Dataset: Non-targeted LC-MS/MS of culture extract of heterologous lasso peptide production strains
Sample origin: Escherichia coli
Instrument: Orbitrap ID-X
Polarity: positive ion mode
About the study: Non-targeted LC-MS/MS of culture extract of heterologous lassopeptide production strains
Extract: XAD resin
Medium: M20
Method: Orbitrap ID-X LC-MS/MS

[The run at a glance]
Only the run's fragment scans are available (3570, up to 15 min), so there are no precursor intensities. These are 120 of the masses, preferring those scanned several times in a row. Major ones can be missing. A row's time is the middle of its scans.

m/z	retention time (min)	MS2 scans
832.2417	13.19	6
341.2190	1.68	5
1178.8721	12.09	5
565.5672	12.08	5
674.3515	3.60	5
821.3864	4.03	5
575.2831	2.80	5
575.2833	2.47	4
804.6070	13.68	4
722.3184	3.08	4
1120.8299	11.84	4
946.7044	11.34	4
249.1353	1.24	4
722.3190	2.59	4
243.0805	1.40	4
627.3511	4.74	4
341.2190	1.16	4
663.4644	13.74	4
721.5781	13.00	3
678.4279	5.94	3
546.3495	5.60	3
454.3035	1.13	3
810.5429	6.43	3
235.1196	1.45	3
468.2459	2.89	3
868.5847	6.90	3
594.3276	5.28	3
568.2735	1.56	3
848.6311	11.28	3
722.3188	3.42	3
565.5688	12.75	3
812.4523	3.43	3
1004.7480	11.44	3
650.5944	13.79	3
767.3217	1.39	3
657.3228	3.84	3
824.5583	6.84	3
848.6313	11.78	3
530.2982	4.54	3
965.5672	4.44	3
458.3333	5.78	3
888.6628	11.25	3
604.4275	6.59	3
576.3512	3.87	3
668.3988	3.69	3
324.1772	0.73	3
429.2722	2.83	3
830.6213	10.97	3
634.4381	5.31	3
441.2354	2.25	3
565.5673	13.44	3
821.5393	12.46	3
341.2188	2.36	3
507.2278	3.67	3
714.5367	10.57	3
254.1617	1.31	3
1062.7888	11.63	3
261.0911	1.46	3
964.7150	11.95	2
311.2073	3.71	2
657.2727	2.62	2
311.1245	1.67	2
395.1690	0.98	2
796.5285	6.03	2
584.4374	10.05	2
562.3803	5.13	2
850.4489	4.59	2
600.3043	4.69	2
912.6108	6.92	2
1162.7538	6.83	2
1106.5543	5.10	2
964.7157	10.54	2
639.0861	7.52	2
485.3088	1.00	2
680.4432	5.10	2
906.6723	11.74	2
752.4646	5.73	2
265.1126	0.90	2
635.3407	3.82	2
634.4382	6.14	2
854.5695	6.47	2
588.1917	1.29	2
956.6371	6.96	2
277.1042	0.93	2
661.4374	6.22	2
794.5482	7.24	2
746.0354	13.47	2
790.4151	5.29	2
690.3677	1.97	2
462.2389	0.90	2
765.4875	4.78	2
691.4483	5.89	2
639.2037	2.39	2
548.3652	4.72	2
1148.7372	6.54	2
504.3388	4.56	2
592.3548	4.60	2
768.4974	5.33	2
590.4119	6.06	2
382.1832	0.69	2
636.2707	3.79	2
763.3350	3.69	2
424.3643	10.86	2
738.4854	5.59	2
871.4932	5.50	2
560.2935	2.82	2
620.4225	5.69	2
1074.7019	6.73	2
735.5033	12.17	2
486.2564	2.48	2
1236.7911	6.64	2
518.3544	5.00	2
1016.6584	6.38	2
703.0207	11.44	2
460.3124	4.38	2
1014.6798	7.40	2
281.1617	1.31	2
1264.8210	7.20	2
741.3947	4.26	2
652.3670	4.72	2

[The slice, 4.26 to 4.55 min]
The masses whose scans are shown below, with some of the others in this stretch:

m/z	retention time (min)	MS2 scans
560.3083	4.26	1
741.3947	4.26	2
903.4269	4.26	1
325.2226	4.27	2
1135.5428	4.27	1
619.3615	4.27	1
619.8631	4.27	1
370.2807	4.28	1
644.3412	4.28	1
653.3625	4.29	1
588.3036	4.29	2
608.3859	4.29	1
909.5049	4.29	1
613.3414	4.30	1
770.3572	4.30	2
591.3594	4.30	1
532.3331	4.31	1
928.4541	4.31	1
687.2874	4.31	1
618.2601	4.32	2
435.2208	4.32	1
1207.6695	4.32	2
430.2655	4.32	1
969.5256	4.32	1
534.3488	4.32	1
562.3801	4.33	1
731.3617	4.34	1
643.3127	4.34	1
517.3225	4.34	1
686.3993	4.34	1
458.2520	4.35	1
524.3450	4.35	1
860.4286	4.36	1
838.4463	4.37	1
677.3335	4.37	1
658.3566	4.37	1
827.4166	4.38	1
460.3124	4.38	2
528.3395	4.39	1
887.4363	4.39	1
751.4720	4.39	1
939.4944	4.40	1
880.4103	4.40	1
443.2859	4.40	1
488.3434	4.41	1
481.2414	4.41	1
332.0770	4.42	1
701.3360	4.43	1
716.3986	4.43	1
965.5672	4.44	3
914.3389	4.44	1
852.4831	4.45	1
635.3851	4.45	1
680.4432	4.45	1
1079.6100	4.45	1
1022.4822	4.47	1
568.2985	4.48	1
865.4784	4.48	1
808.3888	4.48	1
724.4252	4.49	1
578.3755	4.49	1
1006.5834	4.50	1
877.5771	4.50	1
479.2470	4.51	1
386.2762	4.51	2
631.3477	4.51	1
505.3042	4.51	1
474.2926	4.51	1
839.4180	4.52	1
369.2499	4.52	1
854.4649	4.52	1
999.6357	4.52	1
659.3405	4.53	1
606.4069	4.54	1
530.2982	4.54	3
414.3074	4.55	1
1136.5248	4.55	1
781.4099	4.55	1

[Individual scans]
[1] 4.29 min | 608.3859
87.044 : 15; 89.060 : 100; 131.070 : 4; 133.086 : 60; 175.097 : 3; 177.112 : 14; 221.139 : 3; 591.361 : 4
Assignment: C26H54O14, [M+NH4]+: HO-PEG13-OH or an isomer (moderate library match). OCCOCCOCCOCCOCCOCCOCCOCCOCCOCCOCCOCCOCCO.
Fragment ions:
- 221.139 C10H21O5+
- 177.112 C8H17O4+
- 89.060 C4H9O2+
- 87.044 C4H7O2+

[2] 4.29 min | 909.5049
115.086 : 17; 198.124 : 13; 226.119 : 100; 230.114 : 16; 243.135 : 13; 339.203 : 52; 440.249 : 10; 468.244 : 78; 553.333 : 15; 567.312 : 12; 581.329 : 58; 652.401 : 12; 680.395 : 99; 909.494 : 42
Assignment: Small ions: 115.086 C5H11N2O+.

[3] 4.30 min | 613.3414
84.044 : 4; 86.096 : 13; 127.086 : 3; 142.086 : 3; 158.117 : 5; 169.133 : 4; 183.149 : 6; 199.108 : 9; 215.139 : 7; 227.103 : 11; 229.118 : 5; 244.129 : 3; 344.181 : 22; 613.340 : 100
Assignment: Comes out with scan 1, and the two masses fit one molecule, C26H54O14, as [M+NH4]+ there and [M+Na]+ here. Going by this scan only: Small ions: 158.117 C8H16NO2+, 86.096 C5H12N+, 84.044 C4H6NO+.

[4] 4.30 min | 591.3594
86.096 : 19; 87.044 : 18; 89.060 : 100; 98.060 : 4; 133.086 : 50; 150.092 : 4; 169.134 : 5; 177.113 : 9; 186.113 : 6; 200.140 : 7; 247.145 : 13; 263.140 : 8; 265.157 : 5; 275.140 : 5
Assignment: Appears at about the same time as scan 1, and the two masses fit one molecule, C26H54O14, as [M+NH4]+ there and [M+H]+ here. Going by this scan only: Small ions: 89.060 C4H9O2+, 87.044 C4H7O2+, 86.096 C5H12N+.

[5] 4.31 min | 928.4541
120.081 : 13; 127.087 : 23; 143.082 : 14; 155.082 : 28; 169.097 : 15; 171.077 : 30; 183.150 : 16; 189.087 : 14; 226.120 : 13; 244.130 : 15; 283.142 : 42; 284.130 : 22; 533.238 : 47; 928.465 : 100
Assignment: Small ions: 171.077 C7H11N2O3+, 169.097 C8H13N2O2+, 155.082 C7H11N2O2+, 143.082 C6H11N2O2+, 127.087 C6H11N2O+, 120.081 C8H10N+.

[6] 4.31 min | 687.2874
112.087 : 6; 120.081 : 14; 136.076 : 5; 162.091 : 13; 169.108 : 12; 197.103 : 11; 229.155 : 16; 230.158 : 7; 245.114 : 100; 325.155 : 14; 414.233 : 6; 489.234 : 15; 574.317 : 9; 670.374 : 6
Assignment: Small ions: 169.108 C7H13N4O+, 136.076 C8H10NO+, 120.081 C8H10N+, 112.087 C5H10N3+.

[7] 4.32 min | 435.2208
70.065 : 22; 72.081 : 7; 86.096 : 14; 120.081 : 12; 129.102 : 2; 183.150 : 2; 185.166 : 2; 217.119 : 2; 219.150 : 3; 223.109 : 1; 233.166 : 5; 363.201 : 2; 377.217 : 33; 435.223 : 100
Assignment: Small ions: 129.102 C6H13N2O+, 120.081 C8H10N+, 86.096 C5H12N+, 72.081 C4H10N+, 70.065 C4H8N+. Candidate ion formulas, none certain: C16H31N6O8+ 0.10.

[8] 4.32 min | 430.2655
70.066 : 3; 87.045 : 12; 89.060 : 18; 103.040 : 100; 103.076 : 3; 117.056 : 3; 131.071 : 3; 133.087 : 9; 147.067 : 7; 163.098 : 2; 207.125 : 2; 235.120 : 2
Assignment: Tentatively CCOC(=O)COCCOCCOCCOCCOCCOCCOCCO (C18H36O10, [M+NH4]+).
Structure candidates for C18H36O10 [M+NH4]+, most likely first:
- 0.68 CCOC(=O)COCCOCCOCCOCCOCCOCCOCCO
- 0.05 COC(=O)CCOCCOCCOCCOCCOCCOCCOCCO
- 0.27 other
Fragment ions:
- 103.040 C4H7O3+
- 89.060 C4H9O2+
- 87.045 C4H7O2+

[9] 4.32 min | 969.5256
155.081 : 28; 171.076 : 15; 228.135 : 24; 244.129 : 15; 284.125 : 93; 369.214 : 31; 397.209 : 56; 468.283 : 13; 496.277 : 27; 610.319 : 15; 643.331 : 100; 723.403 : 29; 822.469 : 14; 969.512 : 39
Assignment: [M+H]+ of C43H72N10O15; a weak lead is CCC(C)C(NC(=O)C(CCC(=O)O)NC(=O)CNC(=O)C1CCCN1C(=O)C(NC(=O)C(CC(N)=O)NC(=O)C(N)CC(C)C)C(C)C)C(=O)NC(C(=O)NC(CCC(=O)O)C(=O)O)C(C)C or something close to it. A better scan would help confirm this.
Fragment ions:
- 244.129 C10H18N3O4+
- 228.135 C10H18N3O3+
- 171.076 C7H11N2O3+
- 155.081 C7H11N2O2+

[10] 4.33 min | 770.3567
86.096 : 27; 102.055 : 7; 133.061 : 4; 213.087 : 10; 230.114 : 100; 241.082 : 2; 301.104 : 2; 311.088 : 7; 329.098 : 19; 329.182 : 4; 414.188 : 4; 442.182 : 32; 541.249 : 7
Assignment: Ion C33H52N7O14+, likely [M+H]+ of C33H51N7O14; structure open. Class: Carboxylic acids and derivatives.
Fragment ions:
- 230.114 C9H16N3O4+
- 213.087 C9H13N2O4+
- 133.061 C4H9N2O3+
- 102.055 C4H8NO2+
- 86.096 C5H12N+

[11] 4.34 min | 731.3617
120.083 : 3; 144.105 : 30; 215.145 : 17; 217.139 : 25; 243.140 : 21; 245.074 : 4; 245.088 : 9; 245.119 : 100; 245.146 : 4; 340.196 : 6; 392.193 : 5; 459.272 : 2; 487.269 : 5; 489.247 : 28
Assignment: Ion C35H52N7O8S+, likely [M+H]+ of C35H51N7O8S; structure open. What was isolated is the M+1 isotope of that ion.

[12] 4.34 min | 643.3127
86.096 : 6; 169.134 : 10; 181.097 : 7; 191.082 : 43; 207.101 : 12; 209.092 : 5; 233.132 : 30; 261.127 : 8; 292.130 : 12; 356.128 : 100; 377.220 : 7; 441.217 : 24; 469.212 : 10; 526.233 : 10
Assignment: Small ions: 169.134 C9H17N2O+, 86.096 C5H12N+.

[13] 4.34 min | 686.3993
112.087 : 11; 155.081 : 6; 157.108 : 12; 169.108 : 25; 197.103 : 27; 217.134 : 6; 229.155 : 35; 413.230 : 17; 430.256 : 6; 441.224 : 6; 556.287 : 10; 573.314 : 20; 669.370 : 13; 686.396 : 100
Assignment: [M+H]+ of C33H51N9O7; a weak lead is CCC(C)C(NC(=O)C1CCCN1C(=O)C(Cc1ccccc1)NC(=O)C1CCCN1C(=O)CNC(=O)C(N)CCCNC(=N)N)C(=O)O or something close to it. Class: Polypeptides.
Fragment ions:
- 686.396 C33H52N9O7+ precursor
- 669.370 C33H49N8O7+
- 573.314 C27H41N8O6+
- 556.287 C27H38N7O6+
- 441.224 C22H29N6O4+
- 229.155 C11H21N2O3+
- 217.134 C13H17N2O+
- 197.103 C8H13N4O2+
- 169.108 C7H13N4O+
- 157.108 C6H13N4O+
- 155.081 C7H11N2O2+
- 112.087 C5H10N3+

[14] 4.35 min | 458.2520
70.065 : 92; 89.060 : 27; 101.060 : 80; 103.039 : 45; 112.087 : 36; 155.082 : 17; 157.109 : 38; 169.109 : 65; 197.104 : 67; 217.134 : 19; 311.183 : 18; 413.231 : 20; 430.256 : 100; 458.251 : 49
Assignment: Best ion formula, uncertain: C22H32N7O4+.
Structure candidates for C22H31N7O4 [M+H]+, most likely first:
- 0.08 N=C(N)NCCCC1NC(=O)CNC(=O)C2CCCN2C(=O)C(Cc2ccccc2)NC1=O (in silico)
- 0.04 N=C(N)NCCCC1NC(=O)C(Cc2ccccc2)NC(=O)C2CCCN2C(=O)CNC1=O (in silico)
- 0.88 other
Fragment ions:
- 458.251 C22H32N7O4+ precursor
- 430.256 C21H32N7O3+
- 413.231 C21H29N6O3+
- 311.183 C13H23N6O3+
- 217.134 C13H17N2O+
- 197.104 C8H13N4O2+
- 169.109 C7H13N4O+
- 157.109 C6H13N4O+
- 155.082 C7H11N2O2+
- 112.087 C5H10N3+
- 103.039 C4H7O3+
- 101.060 C5H9O2+
- 70.065 C4H8N+

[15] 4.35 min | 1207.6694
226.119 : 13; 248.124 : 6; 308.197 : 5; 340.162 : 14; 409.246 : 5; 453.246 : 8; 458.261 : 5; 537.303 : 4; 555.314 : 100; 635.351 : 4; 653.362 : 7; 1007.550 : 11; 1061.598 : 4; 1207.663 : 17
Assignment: Best ion formula, uncertain: C54H91N14O17+. Some main peaks are unassigned, so the spectrum may be mixed.

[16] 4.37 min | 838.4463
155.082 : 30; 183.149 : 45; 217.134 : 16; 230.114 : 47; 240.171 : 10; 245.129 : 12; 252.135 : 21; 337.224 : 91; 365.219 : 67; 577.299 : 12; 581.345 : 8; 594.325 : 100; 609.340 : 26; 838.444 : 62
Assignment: [M+H]+ of C41H59N9O10; a weak lead is CCC(C)C(NC(=O)C1CCCN1C(=O)CNC(=O)C1CCCN1C(=O)C(Cc1ccccc1)NC(=O)C1CCCN1)C(=O)N1CCCC1C(=O)NC(CC(N)=O)C(=O)O or something close to it. Class: Peptidomimetics.
Fragment ions:
- 838.444 C41H60N9O10+ precursor
- 594.325 C27H44N7O8+
- 337.224 C17H29N4O3+
- 252.135 C12H18N3O3+
- 245.129 C14H17N2O2+
- 240.171 C12H22N3O2+
- 230.114 C9H16N3O4+
- 217.134 C13H17N2O+
- 183.149 C10H19N2O+
- 155.082 C7H11N2O2+

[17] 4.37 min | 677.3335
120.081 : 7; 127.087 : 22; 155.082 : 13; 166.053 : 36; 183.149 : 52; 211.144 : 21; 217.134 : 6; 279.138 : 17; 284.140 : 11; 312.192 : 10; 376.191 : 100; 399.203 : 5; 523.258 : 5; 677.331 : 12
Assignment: Small ions: 155.082 C7H11N2O2+, 127.087 C6H11N2O+, 120.081 C8H10N+. Candidate ion formulas, none certain: C32H49N6O8S+ 0.09.

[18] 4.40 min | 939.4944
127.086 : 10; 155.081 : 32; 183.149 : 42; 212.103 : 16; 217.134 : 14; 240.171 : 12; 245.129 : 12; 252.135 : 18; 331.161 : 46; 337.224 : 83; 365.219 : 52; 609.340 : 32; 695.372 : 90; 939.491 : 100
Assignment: Ion C45H67N10O12+, likely [M+H]+ of C45H66N10O12; structure open.
Fragment ions:
- 939.491 C45H67N10O12+ precursor
- 337.224 C17H29N4O3+
- 252.135 C12H18N3O3+
- 245.129 C14H17N2O2+
- 240.171 C12H22N3O2+
- 217.134 C13H17N2O+
- 212.103 C9H14N3O3+
- 183.149 C10H19N2O+
- 155.081 C7H11N2O2+
- 127.086 C6H11N2O+

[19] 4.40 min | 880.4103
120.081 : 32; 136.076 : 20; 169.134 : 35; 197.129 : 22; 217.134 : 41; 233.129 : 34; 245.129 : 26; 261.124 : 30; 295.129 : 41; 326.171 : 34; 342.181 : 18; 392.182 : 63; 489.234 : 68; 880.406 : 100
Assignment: Small ions: 169.134 C9H17N2O+, 136.076 C8H10NO+, 120.081 C8H10N+.

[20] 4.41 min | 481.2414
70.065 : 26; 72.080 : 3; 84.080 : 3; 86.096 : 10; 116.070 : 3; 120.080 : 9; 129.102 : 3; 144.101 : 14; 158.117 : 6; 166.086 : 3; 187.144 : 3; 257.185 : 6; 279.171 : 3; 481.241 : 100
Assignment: Small ions: 120.080 C8H10N+, 116.070 C5H10NO2+, 86.096 C5H12N+, 84.080 C5H10N+, 72.080 C4H10N+, 70.065 C4H8N+.

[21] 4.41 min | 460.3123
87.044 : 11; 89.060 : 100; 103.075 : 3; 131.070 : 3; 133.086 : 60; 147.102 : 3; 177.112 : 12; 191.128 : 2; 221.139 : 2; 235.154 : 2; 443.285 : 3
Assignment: Ion C20H46NO10+, likely [M+NH4]+ of C20H42O10; structure open. Class: Organooxygen compounds.
Structure candidates for C20H42O10 [M+NH4]+, most likely first:
- 0.32 PEG-10EO, CCOCCOCCOCCOCCOCCOCCOCCOCCOCCO
- 0.68 other
Fragment ions:
- 177.112 C8H17O4+
- 89.060 C4H9O2+
- 87.044 C4H7O2+

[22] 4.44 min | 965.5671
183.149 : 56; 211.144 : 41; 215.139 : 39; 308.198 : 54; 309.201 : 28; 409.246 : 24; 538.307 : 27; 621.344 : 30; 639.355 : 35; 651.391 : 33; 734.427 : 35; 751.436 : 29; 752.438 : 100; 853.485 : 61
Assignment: Ion C45H77N10O13+, likely [M+H]+ of C45H76N10O13; structure open. Class: Polypeptides.
Structure candidates for C45H76N10O13 [M+H]+, most likely first:
- 0.51 CCC(C)C(N)C(=O)N1CCCC1C(=O)N1CCCC1C(=O)NC(CC(C)C)C(=O)NC(C(=O)NC(CCC(N)=O)C(=O)NC(C(=O)N1CCCC1C(=O)NC(C(=O)O)C(C)C)C(C)O)C(C)O
- 0.49 other
Fragment ions:
- 853.485 C43H65N8O10+
- 215.139 C10H19N2O3+
- 211.144 C11H19N2O2+
- 183.149 C10H19N2O+

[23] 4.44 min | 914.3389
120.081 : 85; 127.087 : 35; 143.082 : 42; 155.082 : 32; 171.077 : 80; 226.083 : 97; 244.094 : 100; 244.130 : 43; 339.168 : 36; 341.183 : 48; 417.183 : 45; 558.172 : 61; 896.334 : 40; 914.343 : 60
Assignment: Small ions: 171.077 C7H11N2O3+, 155.082 C7H11N2O2+, 143.082 C6H11N2O2+, 127.087 C6H11N2O+, 120.081 C8H10N+.

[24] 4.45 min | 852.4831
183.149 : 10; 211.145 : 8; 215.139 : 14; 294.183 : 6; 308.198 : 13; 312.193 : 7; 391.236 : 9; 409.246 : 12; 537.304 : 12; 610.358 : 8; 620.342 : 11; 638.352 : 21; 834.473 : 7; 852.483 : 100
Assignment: Ion C39H66N9O12+, likely [M+H]+ of C39H65N9O12; structure open.
Fragment ions:
- 852.483 C39H66N9O12+ precursor
- 834.473 C39H64N9O11+
- 409.246 C21H29N8O+
- 391.236 C21H27N8+
- 215.139 C10H19N2O3+
- 211.145 C11H19N2O2+
- 183.149 C10H19N2O+

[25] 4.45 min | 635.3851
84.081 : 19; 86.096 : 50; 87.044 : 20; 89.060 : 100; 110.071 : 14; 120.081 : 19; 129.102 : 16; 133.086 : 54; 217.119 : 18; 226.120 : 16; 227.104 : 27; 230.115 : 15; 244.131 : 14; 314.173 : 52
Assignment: Small ions: 129.102 C6H13N2O+, 120.081 C8H10N+, 110.071 C5H8N3+, 89.060 C4H9O2+, 87.044 C4H7O2+, 86.096 C5H12N+, 84.081 C5H10N+.

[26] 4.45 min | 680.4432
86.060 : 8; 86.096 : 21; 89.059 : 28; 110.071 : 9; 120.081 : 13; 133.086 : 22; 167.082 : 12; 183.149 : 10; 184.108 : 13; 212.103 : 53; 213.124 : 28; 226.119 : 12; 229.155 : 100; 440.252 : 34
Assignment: Best ion formula, uncertain: C30H66NO15+. A better scan would help confirm this.

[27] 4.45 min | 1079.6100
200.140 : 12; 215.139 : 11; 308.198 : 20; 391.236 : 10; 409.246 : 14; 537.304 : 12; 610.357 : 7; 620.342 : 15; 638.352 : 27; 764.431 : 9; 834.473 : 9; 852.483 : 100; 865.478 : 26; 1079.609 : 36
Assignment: [M+H]+ of C49H82N12O15; a weak lead is CCC(C)C(NC(=O)C(N)CC(N)=O)C(=O)N1CCCC1C(=O)N1CCCC1C(=O)NC(CC(C)C)C(=O)NC(C(=O)NC(CCC(N)=O)C(=O)NC(C(=O)N1CCCC1C(=O)NC(C(=O)O)C(C)C)C(C)O)C(C)O or something close to it.
Structure candidates for C49H82N12O15 [M+H]+, most likely first:
- 0.23 CCC(C)C(NC(=O)C(N)CC(N)=O)C(=O)N1CCCC1C(=O)N1CCCC1C(=O)NC(CC(C)C)C(=O)NC(C(=O)NC(CCC(N)=O)C(=O)NC(C(=O)N1CCCC1C(=O)NC(C(=O)O)C(C)C)C(C)O)C(C)O
- 0.77 other
Fragment ions:
- 1079.609 C49H83N12O15+ precursor
- 215.139 C10H19N2O3+
- 200.140 C9H18N3O2+

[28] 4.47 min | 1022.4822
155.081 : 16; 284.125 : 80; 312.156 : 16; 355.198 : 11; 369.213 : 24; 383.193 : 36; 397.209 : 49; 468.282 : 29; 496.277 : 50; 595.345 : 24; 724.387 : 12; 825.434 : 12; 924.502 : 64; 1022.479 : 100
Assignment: Precursor loses H3PO4 to 924.502. Small ions: 155.081 C7H11N2O2+.

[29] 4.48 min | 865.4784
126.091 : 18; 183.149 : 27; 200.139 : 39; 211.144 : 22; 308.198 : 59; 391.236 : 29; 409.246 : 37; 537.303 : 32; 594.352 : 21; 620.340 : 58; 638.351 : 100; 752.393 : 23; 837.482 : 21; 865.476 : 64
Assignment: Precursor loses CO to 837.482. Small ions: 126.091 C7H12NO+.

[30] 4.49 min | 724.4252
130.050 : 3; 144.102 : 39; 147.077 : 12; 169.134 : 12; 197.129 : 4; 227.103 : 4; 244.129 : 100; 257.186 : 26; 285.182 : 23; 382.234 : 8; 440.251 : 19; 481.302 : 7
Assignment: Small ions: 169.134 C9H17N2O+, 147.077 C5H11N2O3+, 144.102 C7H14NO2+.

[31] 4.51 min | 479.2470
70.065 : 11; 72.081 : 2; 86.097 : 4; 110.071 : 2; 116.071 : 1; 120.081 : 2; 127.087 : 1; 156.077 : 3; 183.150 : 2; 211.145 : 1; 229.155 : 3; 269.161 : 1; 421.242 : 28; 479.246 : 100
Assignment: Small ions: 156.077 C6H10N3O2+, 127.087 C6H11N2O+, 120.081 C8H10N+, 110.071 C5H8N3+, 86.097 C5H12N+, 72.081 C4H10N+, 70.065 C4H8N+. Candidate ion formulas, none certain: C18H35N6O9+ 0.15.

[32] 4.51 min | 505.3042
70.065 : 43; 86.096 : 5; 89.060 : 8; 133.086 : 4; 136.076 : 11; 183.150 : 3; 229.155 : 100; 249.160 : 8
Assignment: [M+H]+ of C26H40N4O6; a weak lead is CCC(C)C(NC(=O)C1CCCN1C(=O)C(NC(=O)C(N)Cc1ccc(O)cc1)C(C)CC)C(=O)O or something close to it.
Fragment ions:
- 249.160 C14H21N2O2+
- 229.155 C11H21N2O3+
- 136.076 C8H10NO+
- 86.096 C5H12N+
- 70.065 C4H8N+

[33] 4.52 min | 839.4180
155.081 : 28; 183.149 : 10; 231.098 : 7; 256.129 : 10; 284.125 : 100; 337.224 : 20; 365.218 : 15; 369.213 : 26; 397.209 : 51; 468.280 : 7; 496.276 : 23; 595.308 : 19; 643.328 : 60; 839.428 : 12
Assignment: Small ions: 155.081 C7H11N2O2+.

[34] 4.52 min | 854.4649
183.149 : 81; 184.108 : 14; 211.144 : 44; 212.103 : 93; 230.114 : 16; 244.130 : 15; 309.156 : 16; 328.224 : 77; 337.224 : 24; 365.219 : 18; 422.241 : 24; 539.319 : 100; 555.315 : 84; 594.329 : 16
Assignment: Ion C38H64N9O13+, likely [M+H]+ of C38H63N9O13; structure open.
Fragment ions:
- 337.224 C17H29N4O3+
- 309.156 C14H21N4O4+
- 244.130 C10H18N3O4+
- 212.103 C9H14N3O3+
- 211.144 C11H19N2O2+
- 184.108 C8H14N3O2+
- 183.149 C10H19N2O+

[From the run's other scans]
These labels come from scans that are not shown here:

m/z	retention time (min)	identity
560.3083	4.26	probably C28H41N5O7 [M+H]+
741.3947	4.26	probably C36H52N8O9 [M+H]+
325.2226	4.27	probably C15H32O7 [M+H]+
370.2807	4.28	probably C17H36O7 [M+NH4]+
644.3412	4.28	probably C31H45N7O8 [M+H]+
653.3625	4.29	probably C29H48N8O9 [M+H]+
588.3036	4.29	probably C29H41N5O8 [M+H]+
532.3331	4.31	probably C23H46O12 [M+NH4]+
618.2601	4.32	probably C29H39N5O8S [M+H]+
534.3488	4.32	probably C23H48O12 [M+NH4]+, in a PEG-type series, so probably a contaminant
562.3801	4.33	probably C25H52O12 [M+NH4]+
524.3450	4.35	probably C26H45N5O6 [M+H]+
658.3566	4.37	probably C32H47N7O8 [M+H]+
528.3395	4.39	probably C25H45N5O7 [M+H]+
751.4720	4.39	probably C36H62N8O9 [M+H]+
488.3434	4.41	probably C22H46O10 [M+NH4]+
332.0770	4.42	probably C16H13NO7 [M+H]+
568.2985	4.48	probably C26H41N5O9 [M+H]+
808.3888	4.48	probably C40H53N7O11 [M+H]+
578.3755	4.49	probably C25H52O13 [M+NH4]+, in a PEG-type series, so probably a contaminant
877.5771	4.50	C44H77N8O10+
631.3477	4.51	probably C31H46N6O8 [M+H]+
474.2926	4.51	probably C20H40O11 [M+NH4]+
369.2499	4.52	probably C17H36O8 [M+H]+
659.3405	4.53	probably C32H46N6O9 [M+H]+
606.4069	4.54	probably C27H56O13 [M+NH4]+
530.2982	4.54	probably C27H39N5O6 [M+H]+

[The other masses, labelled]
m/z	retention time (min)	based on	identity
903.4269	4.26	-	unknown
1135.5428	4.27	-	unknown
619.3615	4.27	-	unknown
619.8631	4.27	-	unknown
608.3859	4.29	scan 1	tentatively HO-PEG13-OH or an isomer, C26H54O14 [M+NH4]+, usually a lab contaminant
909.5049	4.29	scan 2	unknown
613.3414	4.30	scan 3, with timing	probably [M+Na]+ of the molecule that gives 608.3859 (tentatively HO-PEG13-OH or an isomer), usually a lab contaminant
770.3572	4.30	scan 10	probably C33H51N7O14 [M+H]+
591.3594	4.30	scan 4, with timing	probably [M+H]+ of the molecule that gives 608.3859 (tentatively HO-PEG13-OH or an isomer), usually a lab contaminant
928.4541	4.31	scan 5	unknown
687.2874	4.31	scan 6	unknown
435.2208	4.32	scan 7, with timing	probably [M+Na]+ of the molecule that gives 430.2655 (tentatively CCOC(=O)COCCOCCOCCOCCOCCOCCOCCO), usually a lab contaminant
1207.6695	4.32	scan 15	tentatively C54H91N14O17+ (the spectrum may be mixed)
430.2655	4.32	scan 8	tentatively CCOC(=O)COCCOCCOCCOCCOCCOCCOCCO, C18H36O10 [M+NH4]+, usually a lab contaminant
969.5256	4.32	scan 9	tentatively CCC(C)C(NC(=O)C(CCC(=O)O)NC(=O)CNC(=O)C1CCCN1C(=O)C(NC(=O)C(CC(N)=O)NC(=O)C(N)CC(C)C)C(C)C)C(=O)NC(C(=O)NC(CCC(=O)O)C(=O)O)C(C)C or an isomer, C43H72N10O15 [M+H]+
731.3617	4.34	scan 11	perhaps an isotope peak of C35H52N7O8S+
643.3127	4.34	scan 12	unknown
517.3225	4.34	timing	probably [M+H]+ of the molecule that gives 534.3488 (C23H48O12), in a PEG-type series, so probably a contaminant
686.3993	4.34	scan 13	tentatively CCC(C)C(NC(=O)C1CCCN1C(=O)C(Cc1ccccc1)NC(=O)C1CCCN1C(=O)CNC(=O)C(N)CCCNC(=N)N)C(=O)O or an isomer, C33H51N9O7 [M+H]+
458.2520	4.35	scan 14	tentatively C22H32N7O4+
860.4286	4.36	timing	probably [M+Na]+ of the molecule that gives 838.4463 (C41H59N9O10)
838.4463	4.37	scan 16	tentatively CCC(C)C(NC(=O)C1CCCN1C(=O)CNC(=O)C1CCCN1C(=O)C(Cc1ccccc1)NC(=O)C1CCCN1)C(=O)N1CCCC1C(=O)NC(CC(N)=O)C(=O)O or an isomer, C41H59N9O10 [M+H]+
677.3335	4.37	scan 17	unknown
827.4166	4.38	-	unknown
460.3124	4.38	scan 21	probably C20H42O10 [M+NH4]+, in a PEG-type series, so probably a contaminant
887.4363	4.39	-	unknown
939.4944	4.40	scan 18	probably C45H66N10O12 [M+H]+
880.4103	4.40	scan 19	unknown
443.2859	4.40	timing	probably [M+H]+ of the molecule that gives 460.3124 (C20H42O10), in a PEG-type series, so probably a contaminant
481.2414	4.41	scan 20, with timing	probably [M+K]+ of the molecule that gives 460.3124 (C20H42O10), in a PEG-type series, so probably a contaminant
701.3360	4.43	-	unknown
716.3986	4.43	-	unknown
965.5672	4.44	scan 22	probably C45H76N10O13 [M+H]+
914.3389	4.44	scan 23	unknown
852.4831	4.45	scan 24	probably C39H65N9O12 [M+H]+
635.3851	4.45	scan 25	unknown
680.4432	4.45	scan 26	tentatively C30H66NO15+
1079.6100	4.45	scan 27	tentatively CCC(C)C(NC(=O)C(N)CC(N)=O)C(=O)N1CCCC1C(=O)N1CCCC1C(=O)NC(CC(C)C)C(=O)NC(C(=O)NC(CCC(N)=O)C(=O)NC(C(=O)N1CCCC1C(=O)NC(C(=O)O)C(C)C)C(C)O)C(C)O or an isomer, C49H82N12O15 [M+H]+
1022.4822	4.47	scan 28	unknown
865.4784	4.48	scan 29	unknown
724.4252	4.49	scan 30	unknown
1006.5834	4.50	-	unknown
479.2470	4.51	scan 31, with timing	probably [M+Na]+ of the molecule that gives 474.2926 (C20H40O11)
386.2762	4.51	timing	probably [M+NH4]+ of the molecule that gives 369.2499 (C17H36O8)
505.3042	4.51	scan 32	tentatively CCC(C)C(NC(=O)C1CCCN1C(=O)C(NC(=O)C(N)Cc1ccc(O)cc1)C(C)CC)C(=O)O or an isomer, C26H40N4O6 [M+H]+
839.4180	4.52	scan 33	unknown
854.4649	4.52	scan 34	probably C38H63N9O13 [M+H]+
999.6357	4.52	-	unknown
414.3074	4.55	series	probably a PEG-type polymer or detergent, one of a series with steps of C2H4O
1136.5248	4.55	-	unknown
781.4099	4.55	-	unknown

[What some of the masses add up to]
- At 4.29 min, 3 masses probably come from one molecule, tentatively HO-PEG13-OH or an isomer (C26H54O14), usually a lab contaminant: 608.3859 [M+NH4]+, 591.3594 [M+H]+ and 613.3414 [M+Na]+.
- At 4.32 min, 2 masses probably come from one molecule, tentatively CCOC(=O)COCCOCCOCCOCCOCCOCCOCCO (C18H36O10), usually a lab contaminant: 430.2655 [M+NH4]+ and 435.2208 [M+Na]+.
- At 4.32 min, 2 masses probably come from one molecule, C23H48O12, in a PEG-type series, so probably a contaminant: 534.3488 [M+NH4]+ and 517.3225 [M+H]+.
- At 4.37 min, 2 masses probably come from one molecule, tentatively CCC(C)C(NC(=O)C1CCCN1C(=O)CNC(=O)C1CCCN1C(=O)C(Cc1ccccc1)NC(=O)C1CCCN1)C(=O)N1CCCC1C(=O)NC(CC(N)=O)C(=O)O or an isomer (C41H59N9O10): 838.4463 [M+H]+ and 860.4286 [M+Na]+.
- At 4.38 min, 3 masses probably come from one molecule, C20H42O10, in a PEG-type series, so probably a contaminant: 460.3124 [M+NH4]+, 443.2859 [M+H]+ and 481.2414 [M+K]+.
- At 4.51 min, 2 masses probably come from one molecule, C20H40O11: 474.2926 [M+NH4]+ and 479.2470 [M+Na]+.
- At 4.52 min, 2 masses probably come from one molecule, C17H36O8: 369.2499 [M+H]+ and 386.2762 [M+NH4]+.